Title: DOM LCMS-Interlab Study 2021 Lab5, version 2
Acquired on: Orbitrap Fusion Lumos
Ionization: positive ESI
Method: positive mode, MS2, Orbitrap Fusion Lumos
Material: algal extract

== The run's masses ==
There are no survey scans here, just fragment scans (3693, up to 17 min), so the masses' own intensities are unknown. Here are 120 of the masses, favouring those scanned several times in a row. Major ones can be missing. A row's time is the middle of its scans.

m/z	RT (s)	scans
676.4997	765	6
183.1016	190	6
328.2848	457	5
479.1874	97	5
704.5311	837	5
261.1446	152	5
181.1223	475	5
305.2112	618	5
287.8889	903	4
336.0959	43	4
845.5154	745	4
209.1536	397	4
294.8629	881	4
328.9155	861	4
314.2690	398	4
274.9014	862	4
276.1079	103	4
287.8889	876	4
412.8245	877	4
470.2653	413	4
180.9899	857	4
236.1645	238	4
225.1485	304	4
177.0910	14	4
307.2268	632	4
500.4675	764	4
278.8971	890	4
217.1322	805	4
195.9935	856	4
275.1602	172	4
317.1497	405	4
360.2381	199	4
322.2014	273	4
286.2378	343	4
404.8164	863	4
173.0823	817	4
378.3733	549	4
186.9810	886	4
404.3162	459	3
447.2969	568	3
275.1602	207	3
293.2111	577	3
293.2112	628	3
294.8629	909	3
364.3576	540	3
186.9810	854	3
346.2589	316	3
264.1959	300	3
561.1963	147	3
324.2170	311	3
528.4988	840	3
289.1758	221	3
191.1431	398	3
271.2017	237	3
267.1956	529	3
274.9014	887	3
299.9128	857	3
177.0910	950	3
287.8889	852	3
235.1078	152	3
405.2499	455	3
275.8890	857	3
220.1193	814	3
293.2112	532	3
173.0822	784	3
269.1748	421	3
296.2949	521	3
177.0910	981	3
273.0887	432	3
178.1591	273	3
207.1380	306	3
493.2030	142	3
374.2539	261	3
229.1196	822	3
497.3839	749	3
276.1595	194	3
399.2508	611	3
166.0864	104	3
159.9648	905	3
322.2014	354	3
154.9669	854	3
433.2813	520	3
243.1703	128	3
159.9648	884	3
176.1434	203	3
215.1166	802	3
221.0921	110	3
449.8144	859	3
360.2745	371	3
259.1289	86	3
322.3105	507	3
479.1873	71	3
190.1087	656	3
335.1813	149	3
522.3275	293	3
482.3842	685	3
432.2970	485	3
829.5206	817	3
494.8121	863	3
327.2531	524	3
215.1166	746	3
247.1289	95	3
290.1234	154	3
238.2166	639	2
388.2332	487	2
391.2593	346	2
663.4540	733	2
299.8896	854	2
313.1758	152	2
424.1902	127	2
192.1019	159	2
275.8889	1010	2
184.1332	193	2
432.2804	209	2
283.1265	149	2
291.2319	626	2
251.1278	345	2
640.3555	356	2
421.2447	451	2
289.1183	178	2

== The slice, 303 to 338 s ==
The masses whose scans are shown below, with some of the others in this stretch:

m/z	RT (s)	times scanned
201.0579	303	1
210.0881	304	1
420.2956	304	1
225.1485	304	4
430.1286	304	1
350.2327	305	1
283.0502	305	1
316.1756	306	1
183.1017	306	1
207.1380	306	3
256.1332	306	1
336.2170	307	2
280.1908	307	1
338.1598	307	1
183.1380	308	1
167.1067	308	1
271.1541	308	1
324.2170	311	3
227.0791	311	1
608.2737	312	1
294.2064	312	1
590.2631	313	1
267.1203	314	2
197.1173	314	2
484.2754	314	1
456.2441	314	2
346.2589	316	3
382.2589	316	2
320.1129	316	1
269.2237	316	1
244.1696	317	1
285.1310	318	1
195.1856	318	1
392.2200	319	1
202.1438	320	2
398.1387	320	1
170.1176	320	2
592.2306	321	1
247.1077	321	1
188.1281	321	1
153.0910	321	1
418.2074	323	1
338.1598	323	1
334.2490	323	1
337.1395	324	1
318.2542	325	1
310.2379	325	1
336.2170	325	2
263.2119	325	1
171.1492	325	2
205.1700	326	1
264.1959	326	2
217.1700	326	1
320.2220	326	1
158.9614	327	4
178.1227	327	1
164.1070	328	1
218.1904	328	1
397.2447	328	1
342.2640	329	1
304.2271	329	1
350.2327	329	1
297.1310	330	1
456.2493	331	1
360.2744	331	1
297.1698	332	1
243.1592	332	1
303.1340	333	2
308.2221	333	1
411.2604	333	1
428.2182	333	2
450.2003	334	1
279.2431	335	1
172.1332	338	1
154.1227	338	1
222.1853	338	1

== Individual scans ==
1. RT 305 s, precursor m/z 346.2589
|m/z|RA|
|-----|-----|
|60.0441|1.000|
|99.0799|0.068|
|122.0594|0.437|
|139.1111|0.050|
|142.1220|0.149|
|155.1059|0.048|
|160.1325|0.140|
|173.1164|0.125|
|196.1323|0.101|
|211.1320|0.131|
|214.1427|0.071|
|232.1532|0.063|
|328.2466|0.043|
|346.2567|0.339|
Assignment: Formula C18H35NO5 ([M+H]+), rings plus double bonds: 2. No structure assigned.
Peak formulas, by exact mass: 346.2567 C18H36NO5+ (precursor); 328.2466 C18H34NO4+; 232.1532 C11H22NO4+; 214.1427 C11H20NO3+; 173.1164 C9H17O3+; 160.1325 C8H18NO2+; 155.1059 C9H15O2+; 142.1220 C8H16NO+; 139.1111 C9H15O+; 122.0594 C7H8NO+; 99.0799 C6H11O+; 60.0441 C2H6NO+

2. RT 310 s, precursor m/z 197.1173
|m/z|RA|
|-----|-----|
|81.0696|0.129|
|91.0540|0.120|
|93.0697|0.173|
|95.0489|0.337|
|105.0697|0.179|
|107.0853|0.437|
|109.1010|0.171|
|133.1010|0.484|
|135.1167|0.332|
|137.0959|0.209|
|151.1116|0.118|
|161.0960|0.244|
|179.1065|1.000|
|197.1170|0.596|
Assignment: Putatively Loliolide (C11H16O3, [M+H]+): CC1(C)CC(O)CC2(C)OC(=O)C=C12.
Peak formulas, by exact mass: 197.1170 C11H17O3+ (precursor); 179.1065 C11H15O2+; 161.0960 C11H13O+; 151.1116 C10H15O+; 137.0959 C9H13O+; 135.1167 C10H15+; 133.1010 C10H13+; 109.1010 C8H13+; 107.0853 C8H11+; 105.0697 C8H9+; 95.0489 C6H7O+; 93.0697 C7H9+; 91.0540 C7H7+; 81.0696 C6H9+

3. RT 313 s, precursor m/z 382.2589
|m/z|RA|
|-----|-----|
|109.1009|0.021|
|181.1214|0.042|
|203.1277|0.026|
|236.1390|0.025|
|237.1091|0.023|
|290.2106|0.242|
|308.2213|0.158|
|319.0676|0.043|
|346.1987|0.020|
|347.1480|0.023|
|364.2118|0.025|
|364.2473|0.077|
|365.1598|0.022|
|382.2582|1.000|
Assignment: Best ion formula, uncertain: C21H36NO5+. This scan alone may not settle the call.
Peak formulas, by exact mass: 382.2582 C21H36NO5+ (precursor); 364.2473 C21H34NO4+; 308.2213 C18H30NO3+; 290.2106 C18H28NO2+; 203.1277 C10H19O4+; 181.1214 C11H17O2+; 109.1009 C8H13+

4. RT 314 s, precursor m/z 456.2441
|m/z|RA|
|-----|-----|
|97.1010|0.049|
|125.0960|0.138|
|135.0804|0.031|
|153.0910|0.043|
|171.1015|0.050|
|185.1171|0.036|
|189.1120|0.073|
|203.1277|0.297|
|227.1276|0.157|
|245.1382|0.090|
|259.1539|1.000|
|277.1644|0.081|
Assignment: Likely formula C19H34O11 ([M+NH4]+, ion C19H38NO11+).
Peak formulas, by exact mass: 277.1644 C13H25O6+; 259.1539 C13H23O5+; 245.1382 C12H21O5+; 227.1276 C12H19O4+; 203.1277 C10H19O4+; 189.1120 C9H17O4+; 171.1015 C9H15O3+; 153.0910 C9H13O2+; 125.0960 C8H13O+; 97.1010 C7H13+

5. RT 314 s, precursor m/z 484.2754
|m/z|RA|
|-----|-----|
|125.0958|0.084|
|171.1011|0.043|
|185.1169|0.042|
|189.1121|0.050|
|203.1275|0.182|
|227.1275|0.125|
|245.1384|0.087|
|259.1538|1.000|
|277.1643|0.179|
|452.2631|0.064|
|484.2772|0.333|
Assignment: Formula candidates: C21H42NO11+, score 0.87. Under C21H42NO11+: assigned ions: 277.1643 C13H25O6+, 259.1538 C13H23O5+, 245.1384 C12H21O5+, 227.1275 C12H19O4+, 203.1275 C10H19O4+, 189.1121 C9H17O4+, 185.1169 C10H17O3+, 171.1011 C9H15O3+, 125.0958 C8H13O+. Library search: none.

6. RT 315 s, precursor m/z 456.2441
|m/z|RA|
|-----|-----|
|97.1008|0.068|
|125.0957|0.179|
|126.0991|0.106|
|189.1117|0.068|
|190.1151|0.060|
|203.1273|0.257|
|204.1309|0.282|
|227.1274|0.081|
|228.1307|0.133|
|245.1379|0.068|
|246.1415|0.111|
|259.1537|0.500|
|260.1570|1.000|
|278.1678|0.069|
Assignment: Likely formula C19H34O11 ([M+NH4]+, ion C19H38NO11+).

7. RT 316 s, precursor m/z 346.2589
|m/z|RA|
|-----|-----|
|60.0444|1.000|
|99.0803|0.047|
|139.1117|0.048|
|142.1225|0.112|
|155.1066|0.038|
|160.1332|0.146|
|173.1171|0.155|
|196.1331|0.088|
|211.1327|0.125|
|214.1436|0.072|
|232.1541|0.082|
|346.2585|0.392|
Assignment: Level 4: C18H35NO5 | [M+H]+.
Peak formulas, by exact mass: 346.2585 C18H36NO5+ (precursor); 232.1541 C11H22NO4+; 214.1436 C11H20NO3+; 173.1171 C9H17O3+; 160.1332 C8H18NO2+; 142.1225 C8H16NO+; 139.1117 C9H15O+; 99.0803 C6H11O+; 60.0444 C2H6NO+

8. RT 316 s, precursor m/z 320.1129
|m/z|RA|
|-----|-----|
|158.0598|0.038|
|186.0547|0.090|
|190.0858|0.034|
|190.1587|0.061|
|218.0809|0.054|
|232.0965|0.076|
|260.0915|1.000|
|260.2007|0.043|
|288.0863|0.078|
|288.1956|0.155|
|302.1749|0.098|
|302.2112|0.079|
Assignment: Likely formula C16H17NO6 ([M+H]+, ion C16H18NO6+).
Peak formulas, by exact mass: 288.0863 C15H14NO5+; 260.0915 C14H14NO4+; 232.0965 C13H14NO3+; 218.0809 C12H12NO3+; 186.0547 C11H8NO2+

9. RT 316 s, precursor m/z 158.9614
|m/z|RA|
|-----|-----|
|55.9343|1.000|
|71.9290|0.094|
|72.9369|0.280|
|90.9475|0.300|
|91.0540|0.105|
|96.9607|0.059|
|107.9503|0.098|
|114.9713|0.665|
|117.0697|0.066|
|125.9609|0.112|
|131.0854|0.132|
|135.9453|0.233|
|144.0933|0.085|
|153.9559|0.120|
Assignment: Reads as salt cluster ion.

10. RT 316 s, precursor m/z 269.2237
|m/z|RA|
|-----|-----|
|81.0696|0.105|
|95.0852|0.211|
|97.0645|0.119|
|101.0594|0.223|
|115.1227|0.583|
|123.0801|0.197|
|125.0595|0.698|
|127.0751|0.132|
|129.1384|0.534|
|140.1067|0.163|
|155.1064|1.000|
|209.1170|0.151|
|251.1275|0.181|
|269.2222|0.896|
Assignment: Low-mass fragments fit 155.1064 C9H15O2+, 140.1067 C8H14NO+, 129.1384 C7H17N2+, 127.0751 C7H11O2+, 125.0595 C7H9O2+, 123.0801 C8H11O+, 115.1227 C6H15N2+, 101.0594 C5H9O2+, 97.0645 C6H9O+, 95.0852 C7H11+, 81.0696 C6H9+. Formula: undetermined. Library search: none.

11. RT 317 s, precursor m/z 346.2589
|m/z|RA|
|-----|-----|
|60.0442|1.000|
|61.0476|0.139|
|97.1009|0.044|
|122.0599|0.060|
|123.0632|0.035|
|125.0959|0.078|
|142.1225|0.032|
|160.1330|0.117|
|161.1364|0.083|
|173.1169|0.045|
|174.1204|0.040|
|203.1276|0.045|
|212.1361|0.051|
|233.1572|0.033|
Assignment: Low-mass fragments fit 160.1330 C8H18NO2+, 125.0959 C8H13O+, 122.0599 C7H8NO+, 60.0442 C2H6NO+. Formula candidates: C18H36NO5+, score 0.30. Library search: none.

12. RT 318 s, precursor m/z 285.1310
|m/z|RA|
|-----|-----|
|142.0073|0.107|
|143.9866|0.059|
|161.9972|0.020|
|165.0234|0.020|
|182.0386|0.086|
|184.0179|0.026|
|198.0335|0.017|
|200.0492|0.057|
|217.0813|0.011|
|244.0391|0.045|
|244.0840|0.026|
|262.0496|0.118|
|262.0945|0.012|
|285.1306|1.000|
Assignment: Best ion formula, uncertain: C12H22NaO6+. This ion alone may not settle the call.

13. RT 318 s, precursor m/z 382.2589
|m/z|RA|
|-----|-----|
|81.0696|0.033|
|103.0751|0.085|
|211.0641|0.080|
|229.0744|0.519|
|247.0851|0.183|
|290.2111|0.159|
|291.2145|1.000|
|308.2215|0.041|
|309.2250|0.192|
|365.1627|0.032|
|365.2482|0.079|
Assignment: Best ion formula, uncertain: C21H36NO5+.

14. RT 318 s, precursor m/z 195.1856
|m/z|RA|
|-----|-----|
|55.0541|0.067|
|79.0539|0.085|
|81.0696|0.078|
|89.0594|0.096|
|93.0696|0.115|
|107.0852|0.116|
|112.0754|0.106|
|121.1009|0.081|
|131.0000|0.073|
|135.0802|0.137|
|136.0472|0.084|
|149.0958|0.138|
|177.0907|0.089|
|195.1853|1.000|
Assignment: Best ion formula, uncertain: C12H23N2+. The call may need more than this one scan.

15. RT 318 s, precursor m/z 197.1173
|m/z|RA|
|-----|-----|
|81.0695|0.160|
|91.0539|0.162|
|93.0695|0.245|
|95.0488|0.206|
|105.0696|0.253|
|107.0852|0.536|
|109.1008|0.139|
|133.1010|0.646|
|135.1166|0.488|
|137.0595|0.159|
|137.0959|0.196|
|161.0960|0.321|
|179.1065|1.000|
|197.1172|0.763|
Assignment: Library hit: Loliolide; C11H16O3; [M+H]+; CC1(C)CC(O)CC2(C)OC(=O)C=C12.
Peak formulas, by exact mass: 197.1172 C11H17O3+ (precursor); 179.1065 C11H15O2+; 161.0960 C11H13O+; 137.0959 C9H13O+; 137.0595 C8H9O2+; 135.1166 C10H15+; 133.1010 C10H13+; 109.1008 C8H13+; 107.0852 C8H11+; 105.0696 C8H9+; 95.0488 C6H7O+; 93.0695 C7H9+; 91.0539 C7H7+; 81.0695 C6H9+

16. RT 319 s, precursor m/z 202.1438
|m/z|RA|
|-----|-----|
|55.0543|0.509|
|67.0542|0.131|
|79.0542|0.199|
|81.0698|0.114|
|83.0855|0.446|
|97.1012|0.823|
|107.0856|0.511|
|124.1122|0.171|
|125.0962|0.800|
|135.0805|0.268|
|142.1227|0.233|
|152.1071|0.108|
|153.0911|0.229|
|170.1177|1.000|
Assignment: Likely formula C10H19NO3 ([M+H]+, ion C10H20NO3+).
Peak formulas, by exact mass: 170.1177 C9H16NO2+; 153.0911 C9H13O2+; 152.1071 C9H14NO+; 142.1227 C8H16NO+; 135.0805 C9H11O+; 125.0962 C8H13O+; 124.1122 C8H14N+; 107.0856 C8H11+; 97.1012 C7H13+; 83.0855 C6H11+; 81.0698 C6H9+; 79.0542 C6H7+; 67.0542 C5H7+; 55.0543 C4H7+
Chance of each structure for C10H19NO3 [M+H]+: 0.42 methyl 9-amino-9-oxononanoate, COC(=O)CCCCCCCC(N)=O; 0.03 10-amino-10-oxodecanoic acid, NC(=O)CCCCCCCCC(=O)O; 0.03 8-amino-3,6-dimethyl-8-oxooctanoic acid, CC(CCC(C)CC(=O)O)CC(N)=O; 0.52 not listed

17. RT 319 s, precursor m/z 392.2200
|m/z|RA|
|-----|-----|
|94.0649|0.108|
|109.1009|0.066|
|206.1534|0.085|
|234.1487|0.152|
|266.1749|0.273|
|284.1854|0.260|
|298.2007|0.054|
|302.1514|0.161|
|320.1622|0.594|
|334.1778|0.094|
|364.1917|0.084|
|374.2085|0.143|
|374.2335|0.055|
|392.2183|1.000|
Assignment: Precursor loses H2O to 374.2085. Low-mass fragments fit 109.1009 C8H13+, 94.0649 C6H8N+. Formula: undetermined. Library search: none.

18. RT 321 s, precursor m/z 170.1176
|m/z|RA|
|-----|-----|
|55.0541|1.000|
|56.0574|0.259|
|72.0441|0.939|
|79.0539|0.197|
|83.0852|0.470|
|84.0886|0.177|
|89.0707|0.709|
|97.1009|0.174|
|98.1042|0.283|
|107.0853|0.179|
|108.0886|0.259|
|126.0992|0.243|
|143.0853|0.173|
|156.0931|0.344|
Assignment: The ion is C9H16NO2+. Possibly formed in the source.
Peak formulas, by exact mass: 107.0853 C8H11+; 97.1009 C7H13+; 83.0852 C6H11+; 79.0539 C6H7+; 72.0441 C3H6NO+; 55.0541 C4H7+

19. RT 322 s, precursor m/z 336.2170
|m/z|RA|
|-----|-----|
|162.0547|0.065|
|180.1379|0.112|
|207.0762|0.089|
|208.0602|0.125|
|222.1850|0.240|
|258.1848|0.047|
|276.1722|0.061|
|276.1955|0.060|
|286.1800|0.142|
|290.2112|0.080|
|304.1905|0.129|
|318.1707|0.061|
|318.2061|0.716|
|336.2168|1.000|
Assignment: Likely formula C19H29NO4 ([M+H]+, ion C19H30NO4+).
Peak formulas, by exact mass: 336.2168 C19H30NO4+ (precursor); 318.2061 C19H28NO3+; 304.1905 C18H26NO3+; 290.2112 C18H28NO2+; 286.1800 C18H24NO2+; 276.1955 C17H26NO2+; 258.1848 C17H24NO+; 222.1850 C14H24NO+; 208.0602 C10H10NO4+; 180.1379 C11H18NO+; 162.0547 C9H8NO2+

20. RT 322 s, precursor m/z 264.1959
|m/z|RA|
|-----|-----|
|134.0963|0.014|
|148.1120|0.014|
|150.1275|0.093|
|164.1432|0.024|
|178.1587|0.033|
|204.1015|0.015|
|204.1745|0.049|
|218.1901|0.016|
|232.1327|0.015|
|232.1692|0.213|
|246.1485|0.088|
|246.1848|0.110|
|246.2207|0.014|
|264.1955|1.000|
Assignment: The ion is C16H26NO2+.
Peak formulas, by exact mass: 264.1955 C16H26NO2+ (precursor); 246.1848 C16H24NO+; 232.1692 C15H22NO+; 218.1901 C15H24N+; 204.1745 C14H22N+; 178.1587 C12H20N+; 164.1432 C11H18N+; 150.1275 C10H16N+; 148.1120 C10H14N+; 134.0963 C9H12N+

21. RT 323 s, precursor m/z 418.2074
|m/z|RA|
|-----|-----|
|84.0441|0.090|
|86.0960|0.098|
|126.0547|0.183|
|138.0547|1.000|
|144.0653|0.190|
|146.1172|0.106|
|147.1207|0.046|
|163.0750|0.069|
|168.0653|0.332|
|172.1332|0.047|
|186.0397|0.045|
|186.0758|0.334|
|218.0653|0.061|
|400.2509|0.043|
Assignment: Likely formula C19H31NO9 ([M+H]+, ion C19H32NO9+).
Peak formulas, by exact mass: 218.0653 C8H12NO6+; 186.0758 C8H12NO4+; 186.0397 C7H8NO5+; 172.1332 C9H18NO2+; 168.0653 C8H10NO3+; 163.0750 C10H11O2+; 146.1172 C7H16NO2+; 144.0653 C6H10NO3+; 138.0547 C7H8NO2+; 126.0547 C6H8NO2+; 86.0960 C5H12N+; 84.0441 C4H6NO+

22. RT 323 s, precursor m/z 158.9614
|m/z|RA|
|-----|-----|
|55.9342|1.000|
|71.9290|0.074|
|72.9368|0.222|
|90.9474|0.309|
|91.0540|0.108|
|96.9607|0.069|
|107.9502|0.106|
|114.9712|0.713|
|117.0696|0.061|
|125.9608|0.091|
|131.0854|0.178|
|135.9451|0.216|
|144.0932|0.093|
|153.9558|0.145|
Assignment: Reads as salt cluster ion.

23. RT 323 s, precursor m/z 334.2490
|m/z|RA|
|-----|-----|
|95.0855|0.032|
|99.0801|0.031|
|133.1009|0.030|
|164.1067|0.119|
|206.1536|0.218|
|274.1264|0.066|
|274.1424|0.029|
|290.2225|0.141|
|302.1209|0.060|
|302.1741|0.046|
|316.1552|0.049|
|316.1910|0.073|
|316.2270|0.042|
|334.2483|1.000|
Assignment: Low-mass fragments fit 164.1067 C10H14NO+, 133.1009 C10H13+, 99.0801 C6H11O+, 95.0855 C7H11+. Formula candidates: C19H32N3O2+, score 0.20. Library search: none.

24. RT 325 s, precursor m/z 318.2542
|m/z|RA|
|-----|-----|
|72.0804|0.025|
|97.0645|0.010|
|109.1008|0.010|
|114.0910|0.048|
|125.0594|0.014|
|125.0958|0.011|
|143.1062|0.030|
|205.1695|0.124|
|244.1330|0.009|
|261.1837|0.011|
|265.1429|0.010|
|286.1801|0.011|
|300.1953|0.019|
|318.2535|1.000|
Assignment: Low-mass fragments fit 125.0958 C8H13O+, 114.0910 C6H12NO+, 109.1008 C8H13+, 97.0645 C6H9O+, 72.0804 C4H10N+. Formula candidates: C19H32N3O+, score 0.37. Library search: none.

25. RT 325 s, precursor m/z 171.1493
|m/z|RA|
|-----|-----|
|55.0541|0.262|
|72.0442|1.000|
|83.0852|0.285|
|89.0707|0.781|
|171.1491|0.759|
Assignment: Likely formula C9H18N2O ([M+H]+, ion C9H19N2O+).
Peak formulas, by exact mass: 171.1491 C9H19N2O+ (precursor); 89.0707 C3H9N2O+; 83.0852 C6H11+; 72.0442 C3H6NO+; 55.0541 C4H7+
Chance of each structure for C9H18N2O [M+H]+: 0.28 3-Cyclohexyl-1,1-dimethylurea, CN(C)C(=O)NC1CCCCC1; 0.72 not listed

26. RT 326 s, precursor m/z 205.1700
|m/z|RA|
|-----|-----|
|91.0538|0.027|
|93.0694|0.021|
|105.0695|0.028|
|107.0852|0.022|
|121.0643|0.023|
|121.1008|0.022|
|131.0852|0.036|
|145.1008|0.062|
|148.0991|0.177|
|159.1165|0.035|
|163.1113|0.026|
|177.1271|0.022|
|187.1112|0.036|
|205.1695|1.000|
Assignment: Likely formula C13H20N2 ([M+H]+, ion C13H21N2+).
Peak formulas, by exact mass: 205.1695 C13H21N2+ (precursor); 159.1165 C12H15+; 148.0991 C9H12N2+•; 145.1008 C11H13+; 131.0852 C10H11+; 121.1008 C9H13+; 107.0852 C8H11+; 105.0695 C8H9+; 93.0694 C7H9+; 91.0538 C7H7+

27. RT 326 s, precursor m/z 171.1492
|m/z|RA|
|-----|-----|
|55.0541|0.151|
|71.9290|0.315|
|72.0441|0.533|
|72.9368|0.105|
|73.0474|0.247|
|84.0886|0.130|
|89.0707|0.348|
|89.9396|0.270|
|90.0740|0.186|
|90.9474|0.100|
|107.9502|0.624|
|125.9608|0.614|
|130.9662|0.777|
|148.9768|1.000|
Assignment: Best ion formula, uncertain: C9H19N2O+. Much of the strong signal is not assigned to this ion.

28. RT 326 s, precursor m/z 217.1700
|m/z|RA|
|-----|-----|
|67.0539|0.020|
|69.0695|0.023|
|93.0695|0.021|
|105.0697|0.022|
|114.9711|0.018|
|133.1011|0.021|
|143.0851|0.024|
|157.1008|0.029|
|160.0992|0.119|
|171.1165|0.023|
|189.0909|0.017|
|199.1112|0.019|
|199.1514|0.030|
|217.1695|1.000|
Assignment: Likely formula C14H20N2 ([M+H]+, ion C14H21N2+).
Peak formulas, by exact mass: 217.1695 C14H21N2+ (precursor); 171.1165 C13H15+; 160.0992 C10H12N2+•; 157.1008 C12H13+; 143.0851 C11H11+; 133.1011 C10H13+; 105.0697 C8H9+; 93.0695 C7H9+; 69.0695 C5H9+; 67.0539 C5H7+

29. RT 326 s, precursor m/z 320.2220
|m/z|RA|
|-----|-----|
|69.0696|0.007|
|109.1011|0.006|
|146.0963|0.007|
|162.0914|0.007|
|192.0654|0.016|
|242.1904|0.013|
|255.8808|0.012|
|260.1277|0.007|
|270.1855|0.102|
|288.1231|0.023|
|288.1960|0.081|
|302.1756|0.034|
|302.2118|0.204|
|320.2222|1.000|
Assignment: Likely formula C19H29NO3 ([M+H]+, ion C19H30NO3+).
Peak formulas, by exact mass: 320.2222 C19H30NO3+ (precursor); 302.2118 C19H28NO2+; 288.1960 C18H26NO2+; 270.1855 C18H24NO+; 242.1904 C17H24N+; 192.0654 C10H10NO3+

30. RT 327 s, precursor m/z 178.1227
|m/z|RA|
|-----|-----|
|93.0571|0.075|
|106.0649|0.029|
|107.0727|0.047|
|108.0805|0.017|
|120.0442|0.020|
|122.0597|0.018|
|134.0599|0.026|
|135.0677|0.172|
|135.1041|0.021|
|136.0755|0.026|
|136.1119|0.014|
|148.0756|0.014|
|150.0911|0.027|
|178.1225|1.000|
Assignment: Likely formula C11H15NO ([M+H]+, ion C11H16NO+).
Peak formulas, by exact mass: 178.1225 C11H16NO+ (precursor); 150.0911 C9H12NO+; 148.0756 C9H10NO+; 136.1119 C9H14N+; 136.0755 C8H10NO+; 135.1041 C9H13N+•; 135.0677 C8H9NO+•; 134.0599 C8H8NO+; 122.0597 C7H8NO+; 120.0442 C7H6NO+; 108.0805 C7H10N+; 107.0727 C7H9N+•; 106.0649 C7H8N+; 93.0571 C6H7N+•

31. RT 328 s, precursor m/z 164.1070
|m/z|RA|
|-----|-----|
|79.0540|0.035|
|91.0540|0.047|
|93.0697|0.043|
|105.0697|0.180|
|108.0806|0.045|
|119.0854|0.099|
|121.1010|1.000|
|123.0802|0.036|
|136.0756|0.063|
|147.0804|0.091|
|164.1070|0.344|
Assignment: The ion is C10H14NO+.
Peak formulas, by exact mass: 164.1070 C10H14NO+ (precursor); 147.0804 C10H11O+; 136.0756 C8H10NO+; 121.1010 C9H13+; 119.0854 C9H11+; 108.0806 C7H10N+; 105.0697 C8H9+; 93.0697 C7H9+; 91.0540 C7H7+

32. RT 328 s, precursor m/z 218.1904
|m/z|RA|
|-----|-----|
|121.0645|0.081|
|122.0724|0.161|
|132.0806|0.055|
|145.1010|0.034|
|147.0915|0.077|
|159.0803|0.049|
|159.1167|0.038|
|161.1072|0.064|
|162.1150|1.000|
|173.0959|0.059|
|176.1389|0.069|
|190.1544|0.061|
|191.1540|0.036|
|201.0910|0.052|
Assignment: Low-mass fragments fit 132.0806 C9H10N+. Formula: undetermined. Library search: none.

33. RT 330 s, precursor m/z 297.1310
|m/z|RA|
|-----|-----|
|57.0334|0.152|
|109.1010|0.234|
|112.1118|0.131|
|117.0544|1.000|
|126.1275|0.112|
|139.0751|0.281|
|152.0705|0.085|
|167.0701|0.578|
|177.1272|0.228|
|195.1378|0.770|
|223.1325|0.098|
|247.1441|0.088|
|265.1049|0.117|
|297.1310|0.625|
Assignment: Best ion formula, uncertain: C13H22NaO6+. The call may need more than this one scan.
Peak formulas, by exact mass: 297.1310 C13H22NaO6+ (precursor); 265.1049 C12H18NaO5+; 223.1325 C13H19O3+; 195.1378 C12H19O2+; 177.1272 C12H17O+; 167.0701 C9H11O3+; 139.0751 C8H11O2+; 117.0544 C5H9O3+; 109.1010 C8H13+; 57.0334 C3H5O+

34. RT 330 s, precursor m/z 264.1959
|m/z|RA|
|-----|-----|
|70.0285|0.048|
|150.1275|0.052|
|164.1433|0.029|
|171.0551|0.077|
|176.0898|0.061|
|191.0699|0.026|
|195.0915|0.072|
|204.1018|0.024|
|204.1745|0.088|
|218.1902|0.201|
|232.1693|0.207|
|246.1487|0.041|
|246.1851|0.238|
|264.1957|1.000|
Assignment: Likely formula C16H25NO2 ([M+H]+, ion C16H26NO2+).
Peak formulas, by exact mass: 264.1957 C16H26NO2+ (precursor); 246.1851 C16H24NO+; 232.1693 C15H22NO+; 218.1902 C15H24N+; 204.1745 C14H22N+; 164.1433 C11H18N+; 150.1275 C10H16N+; 70.0285 C3H4NO+
Chance of each structure for C16H25NO2 [M+H]+: 0.15 Lycodoline, CC1CC2CC(=O)C3CCCN4CCCC2(O)C34C1; 0.11 Fawcettimine, CC1CC2CC(=O)C3CCCN4CCCC23C4(O)C1; 0.04 CC1CCC2(O)N3CCCC4C(=O)CC1C42CCC3; 0.03 CC1CC2CC3OC24C(O)CCN2CCCC3C24C1; 0.67 not listed

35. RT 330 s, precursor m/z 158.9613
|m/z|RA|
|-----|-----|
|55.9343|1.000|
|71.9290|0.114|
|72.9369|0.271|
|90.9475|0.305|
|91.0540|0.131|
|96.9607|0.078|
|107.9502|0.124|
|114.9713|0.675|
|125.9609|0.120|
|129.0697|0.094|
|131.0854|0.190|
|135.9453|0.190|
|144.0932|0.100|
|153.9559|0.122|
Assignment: Reads as salt cluster ion.

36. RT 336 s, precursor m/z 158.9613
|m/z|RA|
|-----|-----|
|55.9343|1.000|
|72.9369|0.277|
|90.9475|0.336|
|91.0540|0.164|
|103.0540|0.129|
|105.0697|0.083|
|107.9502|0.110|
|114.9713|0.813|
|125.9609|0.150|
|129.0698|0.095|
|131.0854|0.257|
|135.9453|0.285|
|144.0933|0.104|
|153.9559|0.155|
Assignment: Reads as salt cluster ion.

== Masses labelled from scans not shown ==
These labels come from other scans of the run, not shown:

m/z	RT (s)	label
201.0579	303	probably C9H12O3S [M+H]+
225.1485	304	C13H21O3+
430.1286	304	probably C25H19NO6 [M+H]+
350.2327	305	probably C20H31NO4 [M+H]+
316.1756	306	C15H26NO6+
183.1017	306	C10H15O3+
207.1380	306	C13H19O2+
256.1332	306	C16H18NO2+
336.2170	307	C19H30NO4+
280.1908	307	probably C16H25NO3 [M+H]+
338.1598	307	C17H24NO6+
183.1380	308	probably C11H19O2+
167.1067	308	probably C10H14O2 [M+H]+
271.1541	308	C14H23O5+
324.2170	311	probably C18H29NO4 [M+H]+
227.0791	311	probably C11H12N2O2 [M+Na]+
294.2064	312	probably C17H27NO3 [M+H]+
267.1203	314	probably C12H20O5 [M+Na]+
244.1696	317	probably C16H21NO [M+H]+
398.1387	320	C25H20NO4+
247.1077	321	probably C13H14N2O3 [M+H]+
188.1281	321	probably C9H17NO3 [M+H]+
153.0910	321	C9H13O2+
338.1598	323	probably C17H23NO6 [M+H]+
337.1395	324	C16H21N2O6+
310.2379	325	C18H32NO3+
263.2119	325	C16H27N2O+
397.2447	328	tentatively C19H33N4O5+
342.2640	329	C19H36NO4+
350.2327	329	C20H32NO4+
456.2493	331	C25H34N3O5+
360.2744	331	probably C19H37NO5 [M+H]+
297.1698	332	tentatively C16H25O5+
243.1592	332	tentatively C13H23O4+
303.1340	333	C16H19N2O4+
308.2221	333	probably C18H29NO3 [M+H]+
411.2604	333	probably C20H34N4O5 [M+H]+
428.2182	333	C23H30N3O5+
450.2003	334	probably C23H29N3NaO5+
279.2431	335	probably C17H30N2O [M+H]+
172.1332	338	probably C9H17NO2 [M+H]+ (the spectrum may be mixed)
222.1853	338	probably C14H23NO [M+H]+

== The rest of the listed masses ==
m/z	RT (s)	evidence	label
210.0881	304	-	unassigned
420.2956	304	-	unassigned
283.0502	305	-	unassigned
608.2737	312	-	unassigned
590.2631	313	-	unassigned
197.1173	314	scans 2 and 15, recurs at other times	putatively Loliolide, C11H16O3 [M+H]+ (perhaps background, or a peak's tail)
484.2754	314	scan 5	unassigned
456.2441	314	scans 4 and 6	probably C19H34O11 [M+NH4]+
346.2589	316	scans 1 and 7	probably C18H35NO5 [M+H]+
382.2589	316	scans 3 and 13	tentatively C21H36NO5+
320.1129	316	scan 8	probably C16H17NO6 [M+H]+
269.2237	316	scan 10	unassigned
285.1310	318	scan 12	tentatively C12H22NaO6+
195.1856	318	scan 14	tentatively C12H23N2+
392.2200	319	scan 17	unassigned
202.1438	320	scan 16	probably C10H19NO3 [M+H]+
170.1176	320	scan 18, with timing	probably [M+H-H2O]+ of the molecule that gives 188.1281 (C9H17NO3)
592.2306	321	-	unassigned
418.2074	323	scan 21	probably C19H31NO9 [M+H]+
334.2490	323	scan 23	unassigned
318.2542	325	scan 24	unassigned
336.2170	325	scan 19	probably C19H29NO4 [M+H]+
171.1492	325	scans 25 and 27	probably C9H18N2O [M+H]+
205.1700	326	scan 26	probably C13H20N2 [M+H]+
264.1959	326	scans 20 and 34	probably C16H25NO2 [M+H]+
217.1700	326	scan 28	probably C14H20N2 [M+H]+
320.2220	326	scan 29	probably C19H29NO3 [M+H]+
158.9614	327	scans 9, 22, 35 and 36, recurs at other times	probably a salt cluster ion (perhaps background, or a peak's tail)
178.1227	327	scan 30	probably C11H15NO [M+H]+
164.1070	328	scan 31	C10H14NO+
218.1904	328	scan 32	unassigned
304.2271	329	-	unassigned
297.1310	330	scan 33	tentatively C13H22NaO6+
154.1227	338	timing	probably [M+H-H2O]+ of the molecule that gives 172.1332 (C9H17NO2)

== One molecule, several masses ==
- At 321 s, 2 masses probably come from one molecule, C9H17NO3: 188.1281 [M+H]+ and 170.1176 [M+H-H2O]+.
- At 338 s, 2 masses probably come from one molecule, C9H17NO2: 172.1332 [M+H]+ and 154.1227 [M+H-H2O]+.